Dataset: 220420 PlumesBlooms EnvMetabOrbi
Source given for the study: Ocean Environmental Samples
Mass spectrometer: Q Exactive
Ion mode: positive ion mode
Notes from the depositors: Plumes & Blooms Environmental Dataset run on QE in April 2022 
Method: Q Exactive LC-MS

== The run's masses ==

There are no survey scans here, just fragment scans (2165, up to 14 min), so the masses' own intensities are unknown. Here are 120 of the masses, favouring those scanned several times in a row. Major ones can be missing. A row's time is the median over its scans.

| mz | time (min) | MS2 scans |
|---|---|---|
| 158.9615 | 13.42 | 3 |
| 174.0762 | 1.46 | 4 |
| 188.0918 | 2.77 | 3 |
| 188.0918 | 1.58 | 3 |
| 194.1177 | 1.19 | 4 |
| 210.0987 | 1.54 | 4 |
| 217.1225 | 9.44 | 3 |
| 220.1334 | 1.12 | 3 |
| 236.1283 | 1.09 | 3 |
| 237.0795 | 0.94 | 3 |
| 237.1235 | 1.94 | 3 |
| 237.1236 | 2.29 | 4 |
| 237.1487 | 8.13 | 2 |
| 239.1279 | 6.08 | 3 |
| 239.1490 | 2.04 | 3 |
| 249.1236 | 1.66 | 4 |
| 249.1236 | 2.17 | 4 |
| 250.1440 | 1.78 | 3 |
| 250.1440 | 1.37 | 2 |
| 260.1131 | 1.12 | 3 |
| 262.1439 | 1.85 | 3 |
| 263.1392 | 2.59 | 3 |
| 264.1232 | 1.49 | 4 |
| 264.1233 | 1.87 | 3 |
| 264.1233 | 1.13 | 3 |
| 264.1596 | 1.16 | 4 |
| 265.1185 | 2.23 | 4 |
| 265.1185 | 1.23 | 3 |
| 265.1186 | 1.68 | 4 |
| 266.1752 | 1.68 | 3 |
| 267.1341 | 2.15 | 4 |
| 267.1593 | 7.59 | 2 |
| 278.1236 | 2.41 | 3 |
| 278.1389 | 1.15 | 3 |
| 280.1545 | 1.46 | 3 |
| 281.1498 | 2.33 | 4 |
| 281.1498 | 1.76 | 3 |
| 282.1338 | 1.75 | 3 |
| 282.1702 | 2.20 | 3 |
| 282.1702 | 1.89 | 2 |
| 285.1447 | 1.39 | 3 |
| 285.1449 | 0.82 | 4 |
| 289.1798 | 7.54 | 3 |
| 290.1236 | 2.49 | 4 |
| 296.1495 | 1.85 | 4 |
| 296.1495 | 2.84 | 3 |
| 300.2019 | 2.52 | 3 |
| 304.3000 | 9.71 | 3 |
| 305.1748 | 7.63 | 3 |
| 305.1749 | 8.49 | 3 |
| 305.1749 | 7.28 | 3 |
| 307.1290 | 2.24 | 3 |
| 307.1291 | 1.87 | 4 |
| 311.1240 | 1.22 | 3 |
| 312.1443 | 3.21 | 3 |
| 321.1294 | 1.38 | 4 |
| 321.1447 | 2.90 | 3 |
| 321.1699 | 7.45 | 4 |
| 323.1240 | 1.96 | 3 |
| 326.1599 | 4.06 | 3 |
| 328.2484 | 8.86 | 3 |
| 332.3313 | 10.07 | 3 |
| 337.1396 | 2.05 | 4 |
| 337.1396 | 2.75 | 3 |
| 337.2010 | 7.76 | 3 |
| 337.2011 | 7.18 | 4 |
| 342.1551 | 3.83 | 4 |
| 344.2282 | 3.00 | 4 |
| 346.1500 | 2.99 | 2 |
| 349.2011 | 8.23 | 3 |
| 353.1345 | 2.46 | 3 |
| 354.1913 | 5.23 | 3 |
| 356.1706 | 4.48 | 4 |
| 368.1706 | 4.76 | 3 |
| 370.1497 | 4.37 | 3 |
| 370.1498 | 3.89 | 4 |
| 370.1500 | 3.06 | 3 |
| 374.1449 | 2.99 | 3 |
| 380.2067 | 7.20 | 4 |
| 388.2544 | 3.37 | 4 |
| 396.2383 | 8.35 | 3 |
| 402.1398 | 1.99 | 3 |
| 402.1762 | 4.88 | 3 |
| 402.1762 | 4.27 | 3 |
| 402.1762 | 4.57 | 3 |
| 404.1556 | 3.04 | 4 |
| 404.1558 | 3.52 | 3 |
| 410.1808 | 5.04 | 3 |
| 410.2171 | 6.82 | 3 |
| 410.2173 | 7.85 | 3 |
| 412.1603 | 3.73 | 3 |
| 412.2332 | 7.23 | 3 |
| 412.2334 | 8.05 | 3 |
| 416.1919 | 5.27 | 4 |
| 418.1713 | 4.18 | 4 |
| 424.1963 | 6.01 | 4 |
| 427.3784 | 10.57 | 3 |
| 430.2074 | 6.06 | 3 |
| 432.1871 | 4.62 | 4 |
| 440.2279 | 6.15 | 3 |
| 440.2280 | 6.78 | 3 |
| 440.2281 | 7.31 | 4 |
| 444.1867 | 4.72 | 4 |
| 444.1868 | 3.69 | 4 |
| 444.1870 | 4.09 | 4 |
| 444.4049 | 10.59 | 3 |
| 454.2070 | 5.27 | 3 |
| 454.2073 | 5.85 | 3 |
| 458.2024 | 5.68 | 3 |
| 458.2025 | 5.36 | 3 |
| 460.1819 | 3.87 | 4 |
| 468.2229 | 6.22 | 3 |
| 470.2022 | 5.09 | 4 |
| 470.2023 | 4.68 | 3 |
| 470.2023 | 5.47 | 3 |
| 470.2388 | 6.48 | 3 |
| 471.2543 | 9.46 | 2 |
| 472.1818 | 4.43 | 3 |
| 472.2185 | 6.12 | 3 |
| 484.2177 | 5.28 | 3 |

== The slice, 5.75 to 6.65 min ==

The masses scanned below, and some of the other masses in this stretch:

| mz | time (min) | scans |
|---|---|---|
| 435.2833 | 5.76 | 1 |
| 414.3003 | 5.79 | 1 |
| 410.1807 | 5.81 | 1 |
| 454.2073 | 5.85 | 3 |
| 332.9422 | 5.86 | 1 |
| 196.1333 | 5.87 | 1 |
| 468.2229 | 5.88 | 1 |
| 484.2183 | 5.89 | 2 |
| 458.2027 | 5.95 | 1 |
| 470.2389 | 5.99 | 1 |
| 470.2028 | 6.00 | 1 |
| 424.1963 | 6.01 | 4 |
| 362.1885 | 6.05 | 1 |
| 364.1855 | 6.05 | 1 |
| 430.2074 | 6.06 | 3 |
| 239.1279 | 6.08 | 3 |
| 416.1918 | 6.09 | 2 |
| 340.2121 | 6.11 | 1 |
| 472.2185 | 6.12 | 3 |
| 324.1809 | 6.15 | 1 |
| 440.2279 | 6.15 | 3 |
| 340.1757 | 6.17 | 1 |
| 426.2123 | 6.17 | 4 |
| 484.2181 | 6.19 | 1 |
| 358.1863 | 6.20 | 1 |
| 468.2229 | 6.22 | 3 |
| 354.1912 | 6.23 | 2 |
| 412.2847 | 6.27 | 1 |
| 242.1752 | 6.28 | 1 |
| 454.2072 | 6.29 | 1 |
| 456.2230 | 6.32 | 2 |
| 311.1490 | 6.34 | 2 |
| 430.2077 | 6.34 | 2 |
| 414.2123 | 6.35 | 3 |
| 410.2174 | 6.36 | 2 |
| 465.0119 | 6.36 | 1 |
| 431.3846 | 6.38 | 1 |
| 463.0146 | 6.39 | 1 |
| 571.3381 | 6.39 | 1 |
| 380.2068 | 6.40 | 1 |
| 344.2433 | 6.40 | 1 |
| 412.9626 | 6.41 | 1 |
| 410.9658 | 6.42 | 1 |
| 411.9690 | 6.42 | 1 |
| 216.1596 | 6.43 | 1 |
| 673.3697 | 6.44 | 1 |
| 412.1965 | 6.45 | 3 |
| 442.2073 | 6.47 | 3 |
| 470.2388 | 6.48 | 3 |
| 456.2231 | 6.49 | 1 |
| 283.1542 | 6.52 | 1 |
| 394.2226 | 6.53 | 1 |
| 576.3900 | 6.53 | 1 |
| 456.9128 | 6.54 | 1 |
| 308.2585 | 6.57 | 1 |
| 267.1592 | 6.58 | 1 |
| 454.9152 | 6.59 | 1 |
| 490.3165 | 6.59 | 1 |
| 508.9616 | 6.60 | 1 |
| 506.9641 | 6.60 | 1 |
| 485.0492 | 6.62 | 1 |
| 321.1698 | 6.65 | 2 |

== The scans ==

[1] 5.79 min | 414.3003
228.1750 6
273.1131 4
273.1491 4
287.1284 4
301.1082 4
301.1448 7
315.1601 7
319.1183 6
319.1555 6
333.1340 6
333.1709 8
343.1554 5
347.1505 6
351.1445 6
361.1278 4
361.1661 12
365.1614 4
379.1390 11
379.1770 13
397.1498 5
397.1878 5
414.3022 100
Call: Not annotated.

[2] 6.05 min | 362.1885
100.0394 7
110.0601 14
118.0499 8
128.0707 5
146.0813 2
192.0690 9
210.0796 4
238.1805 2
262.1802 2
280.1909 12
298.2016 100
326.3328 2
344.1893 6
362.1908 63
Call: Low-mass fragments fit 118.0499 C4H8NO3+, 110.0601 C6H8NO+, 100.0394 C4H6NO2+.

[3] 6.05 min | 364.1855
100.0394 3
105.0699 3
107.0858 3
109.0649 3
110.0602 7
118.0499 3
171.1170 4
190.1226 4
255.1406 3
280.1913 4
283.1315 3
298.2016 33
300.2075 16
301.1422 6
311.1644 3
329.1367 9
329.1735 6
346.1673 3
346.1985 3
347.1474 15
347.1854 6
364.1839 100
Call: Low-mass fragments fit 171.1170 C13H15+, 118.0499 C4H8NO3+, 110.0602 C6H8NO+, 109.0649 C7H9O+, 107.0858 C8H11+, 105.0699 C8H9+, 100.0394 C4H6NO2+.

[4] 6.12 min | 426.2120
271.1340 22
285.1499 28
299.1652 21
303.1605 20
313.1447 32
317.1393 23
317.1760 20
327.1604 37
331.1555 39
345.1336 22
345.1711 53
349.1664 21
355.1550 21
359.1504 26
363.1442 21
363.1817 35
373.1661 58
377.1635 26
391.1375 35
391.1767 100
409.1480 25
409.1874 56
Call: Likely formula C21H28O8 ([M+NH4]+, ion C21H32NO8+).

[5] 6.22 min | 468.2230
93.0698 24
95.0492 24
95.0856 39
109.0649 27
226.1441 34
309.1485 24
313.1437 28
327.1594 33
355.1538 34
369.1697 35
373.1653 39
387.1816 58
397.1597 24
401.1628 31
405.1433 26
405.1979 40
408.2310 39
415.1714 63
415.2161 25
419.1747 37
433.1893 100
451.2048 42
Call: The ion is C23H34NO9+.
Peak formulas, by exact mass: 387.1816 = C22H27O6+; 373.1653 = C21H25O6+; 369.1697 = C22H25O5+; 355.1538 = C21H23O5+; 327.1594 = C20H23O4+; 309.1485 = C20H21O3+; 226.1441 = C12H20NO3+; 109.0649 = C7H9O+; 95.0856 = C7H11+; 95.0492 = C6H7O+; 93.0698 = C7H9+

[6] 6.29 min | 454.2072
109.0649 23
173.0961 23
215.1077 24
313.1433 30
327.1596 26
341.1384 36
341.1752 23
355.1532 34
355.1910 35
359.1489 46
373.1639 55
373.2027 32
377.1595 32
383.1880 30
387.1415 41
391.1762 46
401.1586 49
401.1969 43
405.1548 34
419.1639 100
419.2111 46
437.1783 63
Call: Likely formula C22H28O9 ([M+NH4]+, ion C22H32NO9+).
Peak formulas, by exact mass: 405.1548 = C21H25O8+; 391.1762 = C21H27O7+ (CH5NO2 lost); 377.1595 = C20H25O7+ (C2H7NO2 lost); 373.1639 = C21H25O6+; 359.1489 = C20H23O6+; 341.1752 = C21H25O4+; 341.1384 = C20H21O5+; 327.1596 = C20H23O4+; 313.1433 = C19H21O4+; 215.1077 = C14H15O2+; 173.0961 = C12H13O+; 109.0649 = C7H9O+

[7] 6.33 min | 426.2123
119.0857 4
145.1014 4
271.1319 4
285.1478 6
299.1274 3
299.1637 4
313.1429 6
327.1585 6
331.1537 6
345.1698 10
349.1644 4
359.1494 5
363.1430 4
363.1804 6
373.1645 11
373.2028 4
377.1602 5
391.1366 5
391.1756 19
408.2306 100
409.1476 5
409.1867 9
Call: Likely formula C21H28O8 ([M+NH4]+, ion C21H32NO8+). Much of the strong signal is not assigned to this ion.

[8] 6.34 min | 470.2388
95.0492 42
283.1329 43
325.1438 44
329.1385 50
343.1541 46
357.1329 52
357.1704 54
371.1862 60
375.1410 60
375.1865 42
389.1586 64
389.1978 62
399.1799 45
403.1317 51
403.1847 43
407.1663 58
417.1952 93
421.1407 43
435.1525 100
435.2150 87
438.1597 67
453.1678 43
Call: The ion is C23H36NO9+.

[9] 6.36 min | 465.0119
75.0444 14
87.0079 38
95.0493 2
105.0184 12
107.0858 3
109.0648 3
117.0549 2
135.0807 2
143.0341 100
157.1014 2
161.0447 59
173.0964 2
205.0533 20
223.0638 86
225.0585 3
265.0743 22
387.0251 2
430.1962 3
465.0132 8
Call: Low-mass fragments fit 161.0447 C6H9O5+, 143.0341 C6H7O4+, 105.0184 C3H5O4+, 87.0079 C3H3O3+, 75.0444 C3H7O2+.

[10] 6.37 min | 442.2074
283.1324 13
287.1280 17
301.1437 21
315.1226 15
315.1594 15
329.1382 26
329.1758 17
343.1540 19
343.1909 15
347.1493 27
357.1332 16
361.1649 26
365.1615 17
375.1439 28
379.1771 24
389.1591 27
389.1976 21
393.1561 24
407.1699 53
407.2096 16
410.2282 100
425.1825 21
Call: Likely formula C21H28O9 ([M+NH4]+, ion C21H32NO9+).
Peak formulas, by exact mass: 407.1699 = C21H27O8+ (H2O + NH3 lost); 389.1591 = C21H25O7+ (2 H2O + NH3 lost); 375.1439 = C20H23O7+; 361.1649 = C20H25O6+; 357.1332 = C20H21O6+; 347.1493 = C19H23O6+; 343.1540 = C20H23O5+; 329.1758 = C20H25O4+; 329.1382 = C19H21O5+; 315.1594 = C19H23O4+; 315.1226 = C18H19O5+; 301.1437 = C18H21O4+; 283.1324 = C18H19O3+

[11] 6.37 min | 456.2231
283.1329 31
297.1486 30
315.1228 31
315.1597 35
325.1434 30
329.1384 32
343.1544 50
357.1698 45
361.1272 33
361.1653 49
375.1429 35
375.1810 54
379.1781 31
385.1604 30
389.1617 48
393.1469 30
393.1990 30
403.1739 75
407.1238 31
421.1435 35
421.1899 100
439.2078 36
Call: The ion is C22H34NO9+.
Peak formulas, by exact mass: 375.1810 = C21H27O6+; 361.1653 = C20H25O6+; 357.1698 = C21H25O5+; 343.1544 = C20H23O5+; 329.1384 = C19H21O5+; 325.1434 = C20H21O4+; 315.1597 = C19H23O4+; 297.1486 = C19H21O3+

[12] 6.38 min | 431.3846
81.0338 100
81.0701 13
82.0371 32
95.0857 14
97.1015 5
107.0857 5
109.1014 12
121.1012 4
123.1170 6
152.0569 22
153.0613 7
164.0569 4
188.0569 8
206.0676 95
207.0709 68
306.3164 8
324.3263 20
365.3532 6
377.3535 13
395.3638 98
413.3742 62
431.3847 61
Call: Likely formula C24H50N2O4 ([M+H]+, ion C24H51N2O4+).
Peak formulas, by exact mass: 431.3847 = precursor; 413.3742 = C24H49N2O3+ (H2O lost); 395.3638 = C24H47N2O2+ (2 H2O lost); 377.3535 = C24H45N2O+ (3 H2O lost); 365.3532 = C23H45N2O+; 324.3263 = C21H42NO+ (C3H9NO3 lost); 306.3164 = C21H40N+; 123.1170 = C9H15+; 121.1012 = C9H13+; 109.1014 = C8H13+; 107.0857 = C8H11+; 97.1015 = C7H13+; 95.0857 = C7H11+; 81.0701 = C6H9+; 81.0338 = C5H5O+

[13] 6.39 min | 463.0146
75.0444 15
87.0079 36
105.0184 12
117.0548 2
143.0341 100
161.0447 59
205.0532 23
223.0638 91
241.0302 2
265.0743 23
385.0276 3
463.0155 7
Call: Tentative formulas, best first: C14H16N4O8PS2+, score 0.29. Low-mass fragments fit 161.0447 C6H9O5+, 143.0341 C6H7O4+, 105.0184 C3H5O4+, 87.0079 C3H3O3+, 75.0444 C3H7O2+.

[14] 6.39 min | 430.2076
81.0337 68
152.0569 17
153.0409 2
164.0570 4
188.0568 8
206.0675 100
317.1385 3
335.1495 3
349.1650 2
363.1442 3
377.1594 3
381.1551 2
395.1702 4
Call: The ion is C20H32NO9+. A better scan would help confirm this.

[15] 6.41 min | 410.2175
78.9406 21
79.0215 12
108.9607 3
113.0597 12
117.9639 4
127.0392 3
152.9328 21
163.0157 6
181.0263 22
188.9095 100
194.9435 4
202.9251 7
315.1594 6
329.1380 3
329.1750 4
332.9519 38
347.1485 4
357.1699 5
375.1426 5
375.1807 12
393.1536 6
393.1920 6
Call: Ion formula probably C21H32NO7+. Much of the strong signal is not assigned to this ion.

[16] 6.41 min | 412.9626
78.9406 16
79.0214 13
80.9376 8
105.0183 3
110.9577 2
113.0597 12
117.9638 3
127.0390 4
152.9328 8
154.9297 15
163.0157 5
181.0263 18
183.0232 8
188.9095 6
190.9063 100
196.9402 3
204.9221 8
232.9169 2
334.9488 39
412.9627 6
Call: Likely inorganic or metal-containing ion.

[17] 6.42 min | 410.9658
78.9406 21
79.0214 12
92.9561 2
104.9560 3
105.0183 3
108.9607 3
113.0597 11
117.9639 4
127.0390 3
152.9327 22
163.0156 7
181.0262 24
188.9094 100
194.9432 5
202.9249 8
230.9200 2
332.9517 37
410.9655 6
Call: Likely inorganic or metal-containing ion.

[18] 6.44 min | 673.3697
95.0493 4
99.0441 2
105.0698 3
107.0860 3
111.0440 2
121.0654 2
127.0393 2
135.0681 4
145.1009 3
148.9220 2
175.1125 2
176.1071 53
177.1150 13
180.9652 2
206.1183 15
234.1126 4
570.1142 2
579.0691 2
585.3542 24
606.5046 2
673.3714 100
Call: Tentative formulas, best first: C36H53N2O10+, score 0.27. Low-mass fragments fit 105.0698 C8H9+, 95.0493 C6H7O+.

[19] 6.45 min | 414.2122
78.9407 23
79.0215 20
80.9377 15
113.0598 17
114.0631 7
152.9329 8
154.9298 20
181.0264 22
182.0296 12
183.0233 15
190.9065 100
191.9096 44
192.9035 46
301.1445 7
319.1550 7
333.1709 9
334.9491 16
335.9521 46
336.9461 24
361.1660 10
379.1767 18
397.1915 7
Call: Likely formula C20H28O8 ([M+NH4]+, ion C20H32NO8+). Much of the strong signal is not assigned to this ion.

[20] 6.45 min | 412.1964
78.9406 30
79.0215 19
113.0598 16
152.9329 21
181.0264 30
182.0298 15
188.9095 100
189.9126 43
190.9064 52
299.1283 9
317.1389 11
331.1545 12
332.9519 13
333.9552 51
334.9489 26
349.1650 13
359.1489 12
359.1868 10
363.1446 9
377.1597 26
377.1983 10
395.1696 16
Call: Likely formula C20H26O8 ([M+NH4]+, ion C20H30NO8+). Much of the strong signal is not assigned to this ion.

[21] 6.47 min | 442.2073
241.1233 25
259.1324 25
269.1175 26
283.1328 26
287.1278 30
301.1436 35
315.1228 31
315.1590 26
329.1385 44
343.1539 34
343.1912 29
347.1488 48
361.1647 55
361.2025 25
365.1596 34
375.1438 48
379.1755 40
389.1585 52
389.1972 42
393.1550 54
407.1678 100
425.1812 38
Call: Likely formula C21H28O9 ([M+NH4]+, ion C21H32NO9+).
Peak formulas, by exact mass: 425.1812 = C21H29O9+ (NH3 lost); 393.1550 = C20H25O8+; 379.1755 = C20H27O7+ (CH5NO2 lost); 375.1438 = C20H23O7+; 365.1596 = C19H25O7+ (C2H7NO2 lost); 361.1647 = C20H25O6+; 347.1488 = C19H23O6+; 343.1539 = C20H23O5+; 329.1385 = C19H21O5+; 315.1590 = C19H23O4+; 315.1228 = C18H19O5+; 301.1436 = C18H21O4+; 283.1328 = C18H19O3+; 259.1324 = C16H19O3+ (C5H13NO6 lost); 241.1233 = C16H17O2+

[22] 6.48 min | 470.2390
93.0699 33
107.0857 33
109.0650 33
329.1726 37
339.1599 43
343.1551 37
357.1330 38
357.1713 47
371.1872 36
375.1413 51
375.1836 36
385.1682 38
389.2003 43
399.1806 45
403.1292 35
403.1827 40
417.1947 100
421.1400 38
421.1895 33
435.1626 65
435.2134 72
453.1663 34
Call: The ion is C23H36NO9+. A better scan would help confirm this.

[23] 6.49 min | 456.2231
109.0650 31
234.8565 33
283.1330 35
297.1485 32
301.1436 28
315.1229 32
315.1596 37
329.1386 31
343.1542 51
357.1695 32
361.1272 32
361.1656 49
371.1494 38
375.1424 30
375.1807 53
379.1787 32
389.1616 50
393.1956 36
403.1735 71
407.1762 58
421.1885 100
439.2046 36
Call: Likely formula C22H30O9 ([M+NH4]+, ion C22H34NO9+).
Peak formulas, by exact mass: 375.1807 = C21H27O6+; 371.1494 = C21H23O6+; 361.1656 = C20H25O6+; 357.1695 = C21H25O5+; 343.1542 = C20H23O5+; 329.1386 = C19H21O5+; 315.1596 = C19H23O4+; 297.1485 = C19H21O3+; 109.0650 = C7H9O+

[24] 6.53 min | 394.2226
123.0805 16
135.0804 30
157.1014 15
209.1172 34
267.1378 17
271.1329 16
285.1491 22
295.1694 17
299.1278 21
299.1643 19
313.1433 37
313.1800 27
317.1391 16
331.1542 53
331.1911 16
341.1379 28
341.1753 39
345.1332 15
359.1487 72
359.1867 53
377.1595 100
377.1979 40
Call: Likely formula C21H28O6 ([M+NH4]+, ion C21H32NO6+).
Peak formulas, by exact mass: 359.1867 = C21H27O5+ (H2O + NH3 lost); 341.1753 = C21H25O4+ (2 H2O + NH3 lost); 331.1911 = C20H27O4+ (CH5NO2 lost); 331.1542 = C19H23O5+; 317.1391 = C18H21O5+; 313.1800 = C20H25O3+; 313.1433 = C19H21O4+; 299.1643 = C19H23O3+; 299.1278 = C18H19O4+; 295.1694 = C20H23O2+; 285.1491 = C18H21O3+; 267.1378 = C18H19O2+; 209.1172 = C12H17O3+ (C9H15NO3 lost); 157.1014 = C12H13+; 135.0804 = C9H11O+; 123.0805 = C8H11O+

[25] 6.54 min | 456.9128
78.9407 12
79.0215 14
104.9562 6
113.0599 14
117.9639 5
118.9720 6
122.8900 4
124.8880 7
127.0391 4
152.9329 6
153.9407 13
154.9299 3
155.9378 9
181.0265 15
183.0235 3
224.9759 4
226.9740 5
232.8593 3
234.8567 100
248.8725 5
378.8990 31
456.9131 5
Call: Likely inorganic or metal-containing ion.

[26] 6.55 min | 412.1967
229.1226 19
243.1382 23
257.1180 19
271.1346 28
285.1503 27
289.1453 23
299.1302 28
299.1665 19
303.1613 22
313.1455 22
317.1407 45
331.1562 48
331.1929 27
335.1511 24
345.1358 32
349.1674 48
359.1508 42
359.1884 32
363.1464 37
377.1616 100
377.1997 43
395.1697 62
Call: The ion is C20H30NO8+. A better scan would help confirm this.

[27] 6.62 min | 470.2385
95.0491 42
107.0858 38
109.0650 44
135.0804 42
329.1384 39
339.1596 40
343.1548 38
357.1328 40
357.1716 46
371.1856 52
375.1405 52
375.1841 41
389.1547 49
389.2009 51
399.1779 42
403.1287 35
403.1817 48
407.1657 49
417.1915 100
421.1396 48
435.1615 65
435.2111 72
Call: The ion is C23H36NO9+.

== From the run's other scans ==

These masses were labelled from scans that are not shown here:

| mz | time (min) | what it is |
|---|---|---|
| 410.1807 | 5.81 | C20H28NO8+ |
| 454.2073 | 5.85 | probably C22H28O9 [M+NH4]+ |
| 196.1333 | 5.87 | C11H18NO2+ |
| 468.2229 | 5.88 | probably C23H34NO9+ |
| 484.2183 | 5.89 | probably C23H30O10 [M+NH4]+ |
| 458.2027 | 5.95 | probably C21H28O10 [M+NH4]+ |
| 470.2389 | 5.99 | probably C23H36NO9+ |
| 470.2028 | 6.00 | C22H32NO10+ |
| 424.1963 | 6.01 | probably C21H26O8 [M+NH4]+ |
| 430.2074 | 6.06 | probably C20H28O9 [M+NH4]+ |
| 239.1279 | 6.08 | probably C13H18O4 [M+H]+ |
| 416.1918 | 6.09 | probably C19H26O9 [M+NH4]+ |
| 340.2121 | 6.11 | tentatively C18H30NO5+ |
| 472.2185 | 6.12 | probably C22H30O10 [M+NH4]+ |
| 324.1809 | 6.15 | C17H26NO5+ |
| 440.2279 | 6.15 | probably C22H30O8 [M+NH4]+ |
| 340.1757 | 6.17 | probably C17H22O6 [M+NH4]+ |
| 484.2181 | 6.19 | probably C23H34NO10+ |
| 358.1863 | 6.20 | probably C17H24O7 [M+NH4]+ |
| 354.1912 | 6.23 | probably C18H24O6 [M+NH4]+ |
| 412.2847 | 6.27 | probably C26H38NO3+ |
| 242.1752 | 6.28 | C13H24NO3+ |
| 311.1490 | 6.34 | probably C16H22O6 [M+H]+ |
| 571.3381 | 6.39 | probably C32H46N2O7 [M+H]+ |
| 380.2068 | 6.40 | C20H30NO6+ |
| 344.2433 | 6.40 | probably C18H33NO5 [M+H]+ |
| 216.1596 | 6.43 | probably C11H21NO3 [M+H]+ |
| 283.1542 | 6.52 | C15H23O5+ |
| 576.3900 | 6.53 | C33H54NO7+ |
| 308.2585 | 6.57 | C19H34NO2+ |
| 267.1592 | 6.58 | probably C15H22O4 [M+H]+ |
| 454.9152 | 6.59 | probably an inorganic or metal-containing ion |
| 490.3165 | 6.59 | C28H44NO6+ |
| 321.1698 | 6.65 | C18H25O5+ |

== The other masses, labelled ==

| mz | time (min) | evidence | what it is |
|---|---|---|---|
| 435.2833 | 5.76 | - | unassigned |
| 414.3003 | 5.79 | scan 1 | unassigned |
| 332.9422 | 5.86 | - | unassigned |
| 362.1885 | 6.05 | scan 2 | unassigned |
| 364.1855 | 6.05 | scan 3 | unassigned |
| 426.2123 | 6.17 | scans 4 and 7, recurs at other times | probably C21H28O8 [M+NH4]+ (perhaps background, or a peak's tail) |
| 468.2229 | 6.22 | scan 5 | C23H34NO9+ |
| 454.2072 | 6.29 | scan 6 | probably C22H28O9 [M+NH4]+ |
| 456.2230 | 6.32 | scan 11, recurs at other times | C22H34NO9+ (perhaps background, or a peak's tail) |
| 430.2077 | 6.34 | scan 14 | probably C20H32NO9+ |
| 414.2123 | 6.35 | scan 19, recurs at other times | probably C20H28O8 [M+NH4]+ (the spectrum may be mixed) (perhaps background, or a peak's tail) |
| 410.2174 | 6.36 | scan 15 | tentatively C21H32NO7+ (the spectrum may be mixed) |
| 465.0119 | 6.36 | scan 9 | unassigned |
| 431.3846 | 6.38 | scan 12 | probably C24H50N2O4 [M+H]+ |
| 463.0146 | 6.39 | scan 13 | unassigned |
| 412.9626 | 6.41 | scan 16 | probably an inorganic or metal-containing ion |
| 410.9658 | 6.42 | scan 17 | probably an inorganic or metal-containing ion |
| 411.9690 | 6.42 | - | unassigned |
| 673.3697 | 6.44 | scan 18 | unassigned |
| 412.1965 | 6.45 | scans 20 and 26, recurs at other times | probably C20H26O8 [M+NH4]+ (the spectrum may be mixed) (perhaps background, or a peak's tail) |
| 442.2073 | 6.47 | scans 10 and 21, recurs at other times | probably C21H28O9 [M+NH4]+ (perhaps background, or a peak's tail) |
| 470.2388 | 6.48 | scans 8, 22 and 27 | probably C23H36NO9+ |
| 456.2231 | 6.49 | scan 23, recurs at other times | probably C22H30O9 [M+NH4]+ (perhaps background, or a peak's tail) |
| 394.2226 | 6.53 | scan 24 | probably C21H28O6 [M+NH4]+ |
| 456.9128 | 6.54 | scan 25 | probably an inorganic or metal-containing ion |
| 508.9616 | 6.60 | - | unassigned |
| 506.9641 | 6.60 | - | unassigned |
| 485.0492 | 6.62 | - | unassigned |